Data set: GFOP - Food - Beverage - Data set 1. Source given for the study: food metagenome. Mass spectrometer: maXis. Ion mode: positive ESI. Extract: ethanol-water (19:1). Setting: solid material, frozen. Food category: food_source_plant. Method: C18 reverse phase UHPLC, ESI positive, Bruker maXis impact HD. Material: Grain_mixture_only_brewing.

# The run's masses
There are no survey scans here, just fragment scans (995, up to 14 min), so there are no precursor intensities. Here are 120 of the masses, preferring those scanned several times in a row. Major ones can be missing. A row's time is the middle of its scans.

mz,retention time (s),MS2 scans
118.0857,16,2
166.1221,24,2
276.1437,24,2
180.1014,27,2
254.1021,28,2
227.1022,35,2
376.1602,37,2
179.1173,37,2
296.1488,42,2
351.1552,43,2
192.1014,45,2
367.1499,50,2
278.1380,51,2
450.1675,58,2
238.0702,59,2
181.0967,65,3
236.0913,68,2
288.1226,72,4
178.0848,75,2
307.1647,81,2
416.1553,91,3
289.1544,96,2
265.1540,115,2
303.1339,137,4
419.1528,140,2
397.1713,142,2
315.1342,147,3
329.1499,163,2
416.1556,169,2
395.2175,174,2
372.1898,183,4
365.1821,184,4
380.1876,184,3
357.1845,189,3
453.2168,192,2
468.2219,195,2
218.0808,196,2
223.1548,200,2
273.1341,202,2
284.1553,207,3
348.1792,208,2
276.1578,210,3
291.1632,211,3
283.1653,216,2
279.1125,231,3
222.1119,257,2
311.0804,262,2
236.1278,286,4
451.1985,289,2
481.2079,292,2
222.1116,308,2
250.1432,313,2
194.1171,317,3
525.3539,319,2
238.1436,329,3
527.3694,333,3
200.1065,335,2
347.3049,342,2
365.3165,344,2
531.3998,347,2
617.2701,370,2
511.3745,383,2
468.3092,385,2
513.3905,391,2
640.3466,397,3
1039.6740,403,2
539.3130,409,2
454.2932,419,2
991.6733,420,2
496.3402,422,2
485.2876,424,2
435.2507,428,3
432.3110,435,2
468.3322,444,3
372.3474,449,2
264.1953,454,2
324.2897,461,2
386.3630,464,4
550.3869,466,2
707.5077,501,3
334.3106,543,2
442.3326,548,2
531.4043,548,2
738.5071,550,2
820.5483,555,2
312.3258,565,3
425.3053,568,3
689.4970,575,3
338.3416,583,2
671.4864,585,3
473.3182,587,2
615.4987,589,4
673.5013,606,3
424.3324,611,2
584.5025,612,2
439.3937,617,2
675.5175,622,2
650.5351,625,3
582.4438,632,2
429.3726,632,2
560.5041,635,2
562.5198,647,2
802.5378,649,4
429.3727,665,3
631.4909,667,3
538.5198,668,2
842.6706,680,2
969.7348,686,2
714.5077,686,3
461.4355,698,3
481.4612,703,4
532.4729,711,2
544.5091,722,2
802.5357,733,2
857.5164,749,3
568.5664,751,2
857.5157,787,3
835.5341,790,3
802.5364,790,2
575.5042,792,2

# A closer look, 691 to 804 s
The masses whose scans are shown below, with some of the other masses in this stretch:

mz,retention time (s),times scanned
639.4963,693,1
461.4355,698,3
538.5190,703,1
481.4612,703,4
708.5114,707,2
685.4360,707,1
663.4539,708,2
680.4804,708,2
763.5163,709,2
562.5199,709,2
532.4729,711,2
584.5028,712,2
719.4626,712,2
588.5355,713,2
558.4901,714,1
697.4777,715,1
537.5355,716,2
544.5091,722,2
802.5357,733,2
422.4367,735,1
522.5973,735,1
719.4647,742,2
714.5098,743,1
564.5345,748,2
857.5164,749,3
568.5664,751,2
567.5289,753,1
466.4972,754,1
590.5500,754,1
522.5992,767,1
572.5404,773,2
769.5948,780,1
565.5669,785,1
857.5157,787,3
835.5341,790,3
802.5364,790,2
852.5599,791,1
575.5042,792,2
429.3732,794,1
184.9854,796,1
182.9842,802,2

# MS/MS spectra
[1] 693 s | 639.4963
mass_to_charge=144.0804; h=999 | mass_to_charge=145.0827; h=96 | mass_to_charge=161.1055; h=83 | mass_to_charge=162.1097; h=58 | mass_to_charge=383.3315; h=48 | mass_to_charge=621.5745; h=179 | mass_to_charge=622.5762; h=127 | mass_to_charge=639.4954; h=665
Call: Ion formula probably C41H67O5+. A better scan would help confirm this. Much of the strong signal is not assigned to this ion.

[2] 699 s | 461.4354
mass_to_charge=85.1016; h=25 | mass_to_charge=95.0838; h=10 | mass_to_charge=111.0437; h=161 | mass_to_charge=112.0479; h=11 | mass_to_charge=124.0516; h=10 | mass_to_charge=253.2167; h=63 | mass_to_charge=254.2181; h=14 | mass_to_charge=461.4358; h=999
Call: Ion formula probably C31H57O2+.
Assigned peaks:
  85.1016 C6H13+
  111.0437 C6H7O2+
  253.2167 C16H29O2+
  461.4358 precursor

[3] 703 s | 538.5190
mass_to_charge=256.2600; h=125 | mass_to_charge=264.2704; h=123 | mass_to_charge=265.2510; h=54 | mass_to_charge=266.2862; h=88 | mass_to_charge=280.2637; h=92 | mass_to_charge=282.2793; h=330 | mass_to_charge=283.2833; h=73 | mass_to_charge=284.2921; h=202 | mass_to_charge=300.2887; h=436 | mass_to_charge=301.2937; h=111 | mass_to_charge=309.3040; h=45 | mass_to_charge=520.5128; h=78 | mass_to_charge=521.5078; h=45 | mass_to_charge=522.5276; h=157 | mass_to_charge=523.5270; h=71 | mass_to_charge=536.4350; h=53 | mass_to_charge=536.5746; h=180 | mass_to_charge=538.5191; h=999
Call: Probably Cer 34:1;O2, C34H67NO3, as [M+H]+.

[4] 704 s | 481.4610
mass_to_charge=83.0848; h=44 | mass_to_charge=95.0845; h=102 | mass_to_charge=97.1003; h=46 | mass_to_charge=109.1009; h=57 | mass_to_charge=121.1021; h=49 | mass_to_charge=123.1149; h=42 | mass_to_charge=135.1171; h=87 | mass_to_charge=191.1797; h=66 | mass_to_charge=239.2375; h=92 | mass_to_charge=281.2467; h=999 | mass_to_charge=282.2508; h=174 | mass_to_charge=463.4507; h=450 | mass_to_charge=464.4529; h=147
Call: Tentatively 25-hydroxyhentriacontane-14,16-dione, CCCCCCCCCCCCCC(=O)CC(=O)CCCCCCCCC(O)CCCCCC or a related isomer (C31H60O3, [M+H]+). Likely class: Fatty Acyls.
Assigned peaks:
  83.0848 C6H11+
  95.0845 C7H11+
  97.1003 C7H13+
  109.1009 C8H13+
  135.1171 C10H15+
  191.1797 C14H23+
  239.2375 C16H31O+
  281.2467 C18H33O2+
  463.4507 C31H59O2+ (H2O lost)

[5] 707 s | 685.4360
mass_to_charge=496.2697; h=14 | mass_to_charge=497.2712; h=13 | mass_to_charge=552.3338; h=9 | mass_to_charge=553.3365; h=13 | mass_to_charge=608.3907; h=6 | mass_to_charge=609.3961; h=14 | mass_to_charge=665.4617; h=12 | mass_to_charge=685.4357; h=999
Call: Ion formula probably C42H63NaO4P+. Another ion of the same compound would help confirm this.

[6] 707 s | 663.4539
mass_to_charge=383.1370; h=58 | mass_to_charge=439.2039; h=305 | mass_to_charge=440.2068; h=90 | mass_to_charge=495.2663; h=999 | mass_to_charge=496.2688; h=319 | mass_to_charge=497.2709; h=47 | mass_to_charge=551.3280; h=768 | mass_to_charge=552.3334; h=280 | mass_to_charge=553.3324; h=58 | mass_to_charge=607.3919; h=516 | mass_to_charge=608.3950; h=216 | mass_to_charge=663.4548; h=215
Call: Neutral formula C42H63O4P ([M+H]+); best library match Tris(2,4-di-tert-butylphenyl)phosphate, SMILES CC(C)(C)c1ccc(OP(=O)(Oc2ccc(C(C)(C)C)cc2C(C)(C)C)Oc2ccc(C(C)(C)C)cc2C(C)(C)C)c(C(C)(C)C)c1. (Organic acids and derivatives > Organic phosphoric acids and derivatives).
Assigned peaks:
  439.2039 C26H32O4P+
  495.2663 C30H40O4P+
  551.3280 C34H48O4P+
  607.3919 C38H56O4P+ (C4H8 lost)
  663.4548 precursor

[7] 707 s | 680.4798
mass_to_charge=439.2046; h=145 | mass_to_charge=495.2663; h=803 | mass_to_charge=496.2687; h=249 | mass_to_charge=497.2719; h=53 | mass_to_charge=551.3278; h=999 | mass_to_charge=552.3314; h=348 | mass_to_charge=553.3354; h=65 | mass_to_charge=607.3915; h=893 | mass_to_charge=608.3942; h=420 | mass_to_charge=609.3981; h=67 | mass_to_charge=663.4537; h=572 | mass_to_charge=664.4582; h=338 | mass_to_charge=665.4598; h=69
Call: Elutes with scan 6, and the two masses fit one molecule, C42H63O4P, as [M+H]+ there and [M+NH4]+ here. [M+NH4]+ of C42H63O4P, probably Tris(2,4-di-tert-butylphenyl)phosphate, CC(C)(C)c1ccc(OP(=O)(Oc2ccc(C(C)(C)C)cc2C(C)(C)C)Oc2ccc(C(C)(C)C)cc2C(C)(C)C)c(C(C)(C)C)c1. Likely class: Organic phosphoric acids and derivatives.
Assigned peaks:
  495.2663 C30H40O4P+
  551.3278 C34H48O4P+
  607.3915 C38H56O4P+ (C4H11N lost)
  663.4537 C42H64O4P+ (NH3 lost)
  664.4582 C42H65O4P+•
Structure candidates for C42H63O4P [M+NH4]+, most likely first:
  Tris(2,4-di-tert-butylphenyl)phosphate, CC(C)(C)c1ccc(OP(=O)(Oc2ccc(C(C)(C)C)cc2C(C)(C)C)Oc2ccc(C(C)(C)C)cc2C(C)(C)C)c(C(C)(C)C)c1 (80%)
  other (20%)

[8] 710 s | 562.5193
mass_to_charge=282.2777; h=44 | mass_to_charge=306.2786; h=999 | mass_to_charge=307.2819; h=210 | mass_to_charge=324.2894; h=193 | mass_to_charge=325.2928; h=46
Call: C36H68NO3+; most likely C36H67NO3 as [M+H]+. No structure assigned.
Assigned peaks:
  282.2777 C18H36NO+
  306.2786 C20H36NO+
  324.2894 C20H38NO2+
Structure candidates for C36H67NO3 [M+H]+, most likely first:
  CCCCCC=CCC=CCCCCCCCC(=O)NCCOC(=O)CCCCCCCCCCCCCCC (in silico) (15%)
  2-(hexadecanoylamino)ethyl (9Z,12Z)-octadeca-9,12-dienoate, CCCCCC=CCC=CCCCCCCCC(=O)OCCNC(=O)CCCCCCCCCCCCCCC (3%)
  other (82%)

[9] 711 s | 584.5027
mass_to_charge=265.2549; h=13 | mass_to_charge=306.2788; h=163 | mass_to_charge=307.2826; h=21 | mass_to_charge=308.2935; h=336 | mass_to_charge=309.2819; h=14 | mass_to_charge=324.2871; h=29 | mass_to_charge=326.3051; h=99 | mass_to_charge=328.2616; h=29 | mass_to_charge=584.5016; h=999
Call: Elutes with scan 8, and together they fit one molecule, C36H67NO3, as [M+H]+ there and [M+Na]+ here. So this ion is probably C36H67NNaO3+.
Assigned peaks:
  306.2788 C20H36NO+
  308.2935 C20H38NO+
  326.3051 C20H40NO2+
  328.2616 C20H35NNaO+
  584.5016 precursor

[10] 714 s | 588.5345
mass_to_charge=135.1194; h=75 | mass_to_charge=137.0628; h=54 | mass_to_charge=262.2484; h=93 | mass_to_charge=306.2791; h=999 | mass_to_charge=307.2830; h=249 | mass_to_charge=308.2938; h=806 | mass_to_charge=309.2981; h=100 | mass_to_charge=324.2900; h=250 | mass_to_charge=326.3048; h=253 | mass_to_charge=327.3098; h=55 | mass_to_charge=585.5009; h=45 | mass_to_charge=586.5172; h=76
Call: C38H70NO3+; most likely C38H69NO3 as [M+H]+. No structure assigned. Likely class: Fatty Acyls.
Assigned peaks:
  306.2791 C20H36NO+
  308.2938 C20H38NO+
  324.2900 C20H38NO2+
  326.3048 C20H40NO2+
Structure candidates for C38H69NO3 [M+H]+, most likely first:
  CCCCCC=CCC=CCCCCCCCC(=O)NCCOC(=O)CCCCCCCC=CCCCCCCCC (in silico) (19%)
  other (81%)

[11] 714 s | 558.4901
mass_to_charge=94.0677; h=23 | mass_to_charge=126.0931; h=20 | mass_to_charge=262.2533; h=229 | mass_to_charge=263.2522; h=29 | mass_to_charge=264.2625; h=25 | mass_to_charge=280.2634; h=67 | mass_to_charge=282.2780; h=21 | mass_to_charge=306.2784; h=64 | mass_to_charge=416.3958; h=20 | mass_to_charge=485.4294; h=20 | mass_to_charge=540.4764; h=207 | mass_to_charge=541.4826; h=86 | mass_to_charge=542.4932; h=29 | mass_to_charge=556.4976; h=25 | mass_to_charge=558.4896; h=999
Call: Tentatively the lipid Cer 36:5;O2 (C36H63NO3, [M+H]+).
Assigned peaks:
  262.2533 C18H32N+
  280.2634 C18H34NO+
  282.2780 C18H36NO+
  306.2784 C20H36NO+
  540.4764 C36H62NO2+ (H2O lost)
  558.4896 precursor

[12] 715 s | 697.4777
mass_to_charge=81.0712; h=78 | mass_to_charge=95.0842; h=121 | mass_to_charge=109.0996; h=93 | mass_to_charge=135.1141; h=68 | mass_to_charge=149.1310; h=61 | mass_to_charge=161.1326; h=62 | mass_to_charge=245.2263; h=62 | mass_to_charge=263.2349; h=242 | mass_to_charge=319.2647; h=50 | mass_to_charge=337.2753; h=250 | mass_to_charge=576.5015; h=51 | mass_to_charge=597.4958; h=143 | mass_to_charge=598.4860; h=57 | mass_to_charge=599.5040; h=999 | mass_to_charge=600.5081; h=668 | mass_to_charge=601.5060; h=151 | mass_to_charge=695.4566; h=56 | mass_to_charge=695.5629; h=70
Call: Composition C37H71NaO8P+; not identified further. A better scan would help confirm this.

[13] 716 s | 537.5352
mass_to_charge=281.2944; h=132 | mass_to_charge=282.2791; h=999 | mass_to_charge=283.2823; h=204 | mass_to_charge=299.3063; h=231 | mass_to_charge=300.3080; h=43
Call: Tentatively N-[2-(hexadecanoylamino)ethyl]hexadecanamide, CCCCCCCCCCCCCCCC(=O)NCCNC(=O)CCCCCCCCCCCCCCC or a related isomer (C34H68N2O2, [M+H]+). Likely class: Fatty Acyls.
Assigned peaks:
  281.2944 C18H37N2+
  282.2791 C18H36NO+
  299.3063 C18H39N2O+

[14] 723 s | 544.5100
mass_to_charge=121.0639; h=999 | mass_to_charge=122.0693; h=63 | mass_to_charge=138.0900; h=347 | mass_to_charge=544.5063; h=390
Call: Tentatively N-[2-(4-hydroxyphenyl)ethyl]octacosanamide, CCCCCCCCCCCCCCCCCCCCCCCCCCCC(=O)NCCc1ccc(O)cc1 or a related isomer (C36H65NO2, [M+H]+). Likely class: Phenols.
Assigned peaks:
  121.0639 C8H9O+
  138.0900 C8H12NO+
  544.5063 precursor

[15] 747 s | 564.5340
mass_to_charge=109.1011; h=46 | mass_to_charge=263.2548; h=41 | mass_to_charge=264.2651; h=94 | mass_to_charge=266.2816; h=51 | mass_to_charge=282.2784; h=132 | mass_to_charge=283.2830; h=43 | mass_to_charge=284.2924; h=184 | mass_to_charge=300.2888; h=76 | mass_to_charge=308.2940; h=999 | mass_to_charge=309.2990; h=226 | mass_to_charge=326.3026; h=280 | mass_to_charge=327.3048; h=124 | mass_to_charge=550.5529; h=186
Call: C36H70NO3+; most likely C36H69NO3 as [M+H]+. No structure assigned. Likely class: Fatty Acyls.
Assigned peaks:
  109.1011 C8H13+
  282.2784 C18H36NO+
  284.2924 C18H38NO+
  300.2888 C18H38NO2+
  308.2940 C20H38NO+
  326.3026 C20H40NO2+
Structure candidates for C36H69NO3 [M+H]+, most likely first:
  CCCCCCCCC=CCCCCCCCC(=O)OCCNC(=O)CCCCCCCCCCCCCCC (in silico) (10%)
  CCCCCCCCC=CCCCCCCCC(=O)NCCOC(=O)CCCCCCCCCCCCCCC (in silico) (9%)
  N-hexadecanoyl-N-(2-hydroxyethyl)octadec-9-enamide, CCCCCCCCC=CCCCCCCCC(=O)N(CCO)C(=O)CCCCCCCCCCCCCCC (5%)
  other (76%)

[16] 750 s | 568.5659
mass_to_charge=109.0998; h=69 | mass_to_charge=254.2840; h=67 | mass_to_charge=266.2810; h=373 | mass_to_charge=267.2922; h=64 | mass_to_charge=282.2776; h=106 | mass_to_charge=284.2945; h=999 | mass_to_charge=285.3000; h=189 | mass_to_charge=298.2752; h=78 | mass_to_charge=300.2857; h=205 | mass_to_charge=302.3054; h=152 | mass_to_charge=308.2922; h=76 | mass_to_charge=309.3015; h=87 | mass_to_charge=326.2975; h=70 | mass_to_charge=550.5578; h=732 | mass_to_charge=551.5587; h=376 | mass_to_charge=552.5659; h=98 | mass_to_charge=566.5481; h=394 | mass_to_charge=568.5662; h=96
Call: Probably Cer 36:0;O2, C36H73NO3, as [M+H]+.

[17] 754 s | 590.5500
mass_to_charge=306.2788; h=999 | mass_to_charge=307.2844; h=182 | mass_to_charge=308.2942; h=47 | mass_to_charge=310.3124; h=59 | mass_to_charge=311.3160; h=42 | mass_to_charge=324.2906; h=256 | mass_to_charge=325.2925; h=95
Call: Comes out with scan 16, and the two masses fit one molecule, C36H73NO3, as [M+H]+ there and [M+Na]+ here. Probably Cer 36:0;O2, C36H73NO3, as [M+Na]+. Another ion of the same compound would help confirm this.
Assigned peaks:
  306.2788 C20H36NO+
  308.2942 C20H38NO+
  324.2906 C20H38NO2+

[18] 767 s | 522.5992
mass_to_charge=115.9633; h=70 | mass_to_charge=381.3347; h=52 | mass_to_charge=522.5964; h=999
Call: Ion formula probably C36H76N+. A better scan would help confirm this.

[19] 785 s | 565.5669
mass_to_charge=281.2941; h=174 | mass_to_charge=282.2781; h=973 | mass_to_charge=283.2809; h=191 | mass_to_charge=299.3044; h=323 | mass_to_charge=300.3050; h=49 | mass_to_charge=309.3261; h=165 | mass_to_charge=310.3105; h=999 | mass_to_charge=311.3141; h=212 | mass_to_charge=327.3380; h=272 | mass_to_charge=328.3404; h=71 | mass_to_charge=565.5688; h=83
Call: Tentatively N-[2-(hexadecanoylamino)ethyl]octadecanamide, CCCCCCCCCCCCCCCCCC(=O)NCCNC(=O)CCCCCCCCCCCCCCC or a related isomer (C36H72N2O2, [M+H]+). Likely class: Fatty Acyls.
Assigned peaks:
  281.2941 C18H37N2+
  282.2781 C18H36NO+
  299.3044 C18H39N2O+
  309.3261 C20H41N2+
  310.3105 C20H40NO+
  565.5688 precursor

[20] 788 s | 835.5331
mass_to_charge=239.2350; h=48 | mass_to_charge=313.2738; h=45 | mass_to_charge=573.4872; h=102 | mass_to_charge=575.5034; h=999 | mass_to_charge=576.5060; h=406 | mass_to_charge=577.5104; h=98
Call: Tentatively the lipid PI 34:2 (C43H79O13P, [M+H]+).
Assigned peaks:
  239.2350 C16H31O+
  313.2738 C19H37O3+
  573.4872 C37H65O4+
  575.5034 C37H67O4+

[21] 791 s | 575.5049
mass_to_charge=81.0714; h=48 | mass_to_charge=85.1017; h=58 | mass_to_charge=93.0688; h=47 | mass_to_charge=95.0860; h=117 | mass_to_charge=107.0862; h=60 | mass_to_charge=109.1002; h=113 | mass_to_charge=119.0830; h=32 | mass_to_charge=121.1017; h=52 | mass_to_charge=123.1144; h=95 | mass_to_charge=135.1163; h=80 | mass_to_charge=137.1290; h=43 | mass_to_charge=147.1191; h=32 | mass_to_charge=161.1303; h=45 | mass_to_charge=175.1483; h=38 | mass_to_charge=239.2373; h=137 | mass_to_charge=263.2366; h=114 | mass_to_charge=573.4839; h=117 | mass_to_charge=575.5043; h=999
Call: Ion formula probably C37H67O4+.
Assigned peaks:
  85.1017 C6H13+
  93.0688 C7H9+
  95.0860 C7H11+
  107.0862 C8H11+
  109.1002 C8H13+
  121.1017 C9H13+
  135.1163 C10H15+
  175.1483 C13H19+
  239.2373 C16H31O+
  263.2366 C18H31O+
  575.5043 precursor

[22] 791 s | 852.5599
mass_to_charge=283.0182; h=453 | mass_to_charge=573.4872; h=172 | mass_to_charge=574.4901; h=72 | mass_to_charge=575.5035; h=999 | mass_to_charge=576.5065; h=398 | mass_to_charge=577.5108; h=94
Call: Appears at about the same time as scan 20, and the two masses fit one molecule, C43H79O13P, as [M+H]+ there and [M+NH4]+ here. That would make the ion C43H83NO13P+.
Assigned peaks:
  573.4872 C37H65O4+
  575.5035 C37H67O4+

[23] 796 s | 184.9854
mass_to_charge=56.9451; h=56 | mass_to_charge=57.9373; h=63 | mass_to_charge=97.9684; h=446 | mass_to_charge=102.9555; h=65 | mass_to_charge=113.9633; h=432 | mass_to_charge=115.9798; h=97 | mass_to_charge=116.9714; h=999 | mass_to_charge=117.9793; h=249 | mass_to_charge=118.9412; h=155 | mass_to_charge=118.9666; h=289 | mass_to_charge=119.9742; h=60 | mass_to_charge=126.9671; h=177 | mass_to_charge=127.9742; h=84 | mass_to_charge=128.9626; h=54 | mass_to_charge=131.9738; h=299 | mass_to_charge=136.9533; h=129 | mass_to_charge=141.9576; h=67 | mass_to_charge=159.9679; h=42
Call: Likely inorganic or metal-containing ion.

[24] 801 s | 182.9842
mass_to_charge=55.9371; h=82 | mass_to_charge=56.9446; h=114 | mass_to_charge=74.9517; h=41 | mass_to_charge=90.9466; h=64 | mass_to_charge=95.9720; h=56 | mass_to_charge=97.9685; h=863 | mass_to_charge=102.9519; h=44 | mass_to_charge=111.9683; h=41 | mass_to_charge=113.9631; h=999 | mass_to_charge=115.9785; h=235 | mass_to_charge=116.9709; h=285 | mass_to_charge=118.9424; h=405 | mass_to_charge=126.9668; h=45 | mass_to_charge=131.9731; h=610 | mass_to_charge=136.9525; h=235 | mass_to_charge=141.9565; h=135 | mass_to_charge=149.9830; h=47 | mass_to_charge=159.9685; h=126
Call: Likely inorganic or metal-containing ion.

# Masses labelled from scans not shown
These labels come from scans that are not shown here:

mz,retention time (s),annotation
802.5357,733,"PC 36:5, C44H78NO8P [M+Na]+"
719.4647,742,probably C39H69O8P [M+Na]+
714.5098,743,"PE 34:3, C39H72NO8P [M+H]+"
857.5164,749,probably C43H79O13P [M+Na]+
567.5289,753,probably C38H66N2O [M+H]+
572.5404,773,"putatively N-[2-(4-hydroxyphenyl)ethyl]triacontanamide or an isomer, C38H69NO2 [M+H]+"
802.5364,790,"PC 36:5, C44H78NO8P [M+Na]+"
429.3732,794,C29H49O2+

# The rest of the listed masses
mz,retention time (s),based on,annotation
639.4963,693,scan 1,tentatively C41H67O5+ (the spectrum may be mixed)
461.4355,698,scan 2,tentatively C31H57O2+
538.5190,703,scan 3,"likely Cer 34:1;O2, C34H67NO3 [M+H]+"
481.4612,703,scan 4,"tentatively 25-hydroxyhentriacontane-14,16-dione or an isomer, C31H60O3 [M+H]+"
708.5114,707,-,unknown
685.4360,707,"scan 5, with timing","probably [M+Na]+ of the molecule that gives 663.4539 (putatively Tris(2,4-di-tert-butylphenyl)phosphate), usually a lab contaminant"
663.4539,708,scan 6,"putatively Tris(2,4-di-tert-butylphenyl)phosphate, C42H63O4P [M+H]+, usually a lab contaminant"
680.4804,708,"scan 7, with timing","probably [M+NH4]+ of the molecule that gives 663.4539 (putatively Tris(2,4-di-tert-butylphenyl)phosphate), usually a lab contaminant"
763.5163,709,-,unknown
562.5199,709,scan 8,probably C36H67NO3 [M+H]+
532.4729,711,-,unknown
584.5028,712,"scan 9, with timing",probably [M+Na]+ of the molecule that gives 562.5199 (C36H67NO3)
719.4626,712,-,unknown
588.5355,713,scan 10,probably C38H69NO3 [M+H]+
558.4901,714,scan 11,"tentatively Cer 36:5;O2, C36H63NO3 [M+H]+"
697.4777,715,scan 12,probably C37H71NaO8P+
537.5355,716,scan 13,"tentatively N-[2-(hexadecanoylamino)ethyl]hexadecanamide or an isomer, C34H68N2O2 [M+H]+, usually a lab contaminant"
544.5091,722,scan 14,"tentatively N-[2-(4-hydroxyphenyl)ethyl]octacosanamide or an isomer, C36H65NO2 [M+H]+"
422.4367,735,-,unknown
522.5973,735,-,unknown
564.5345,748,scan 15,probably C36H69NO3 [M+H]+
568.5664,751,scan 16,"likely Cer 36:0;O2, C36H73NO3 [M+H]+"
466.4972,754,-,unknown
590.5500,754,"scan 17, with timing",probably [M+Na]+ of the molecule that gives 568.5664 (likely Cer 36:0;O2)
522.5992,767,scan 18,tentatively C36H76N+
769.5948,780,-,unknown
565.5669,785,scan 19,"tentatively N-[2-(hexadecanoylamino)ethyl]octadecanamide or an isomer, C36H72N2O2 [M+H]+, usually a lab contaminant"
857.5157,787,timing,probably [M+Na]+ of the molecule that gives 835.5341 (tentatively PI 34:2)
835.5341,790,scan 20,"tentatively PI 34:2, C43H79O13P [M+H]+"
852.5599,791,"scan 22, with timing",probably [M+NH4]+ of the molecule that gives 835.5341 (tentatively PI 34:2)
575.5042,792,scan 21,tentatively C37H67O4+
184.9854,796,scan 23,probably an inorganic or metal-containing ion
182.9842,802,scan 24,probably an inorganic or metal-containing ion

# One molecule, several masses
- At 708 s, 3 masses probably come from one molecule, putatively Tris(2,4-di-tert-butylphenyl)phosphate (C42H63O4P), usually a lab contaminant: 663.4539 [M+H]+, 685.4360 [M+Na]+ and 680.4804 [M+NH4]+.
- At 709 s, 2 masses probably come from one molecule, C36H67NO3: 562.5199 [M+H]+ and 584.5028 [M+Na]+.
- At 751 s, 2 masses probably come from one molecule, likely Cer 36:0;O2 (C36H73NO3): 568.5664 [M+H]+ and 590.5500 [M+Na]+.
- At 790 s, 3 masses probably come from one molecule, tentatively PI 34:2 (C43H79O13P): 835.5341 [M+H]+, 857.5157 [M+Na]+ and 852.5599 [M+NH4]+.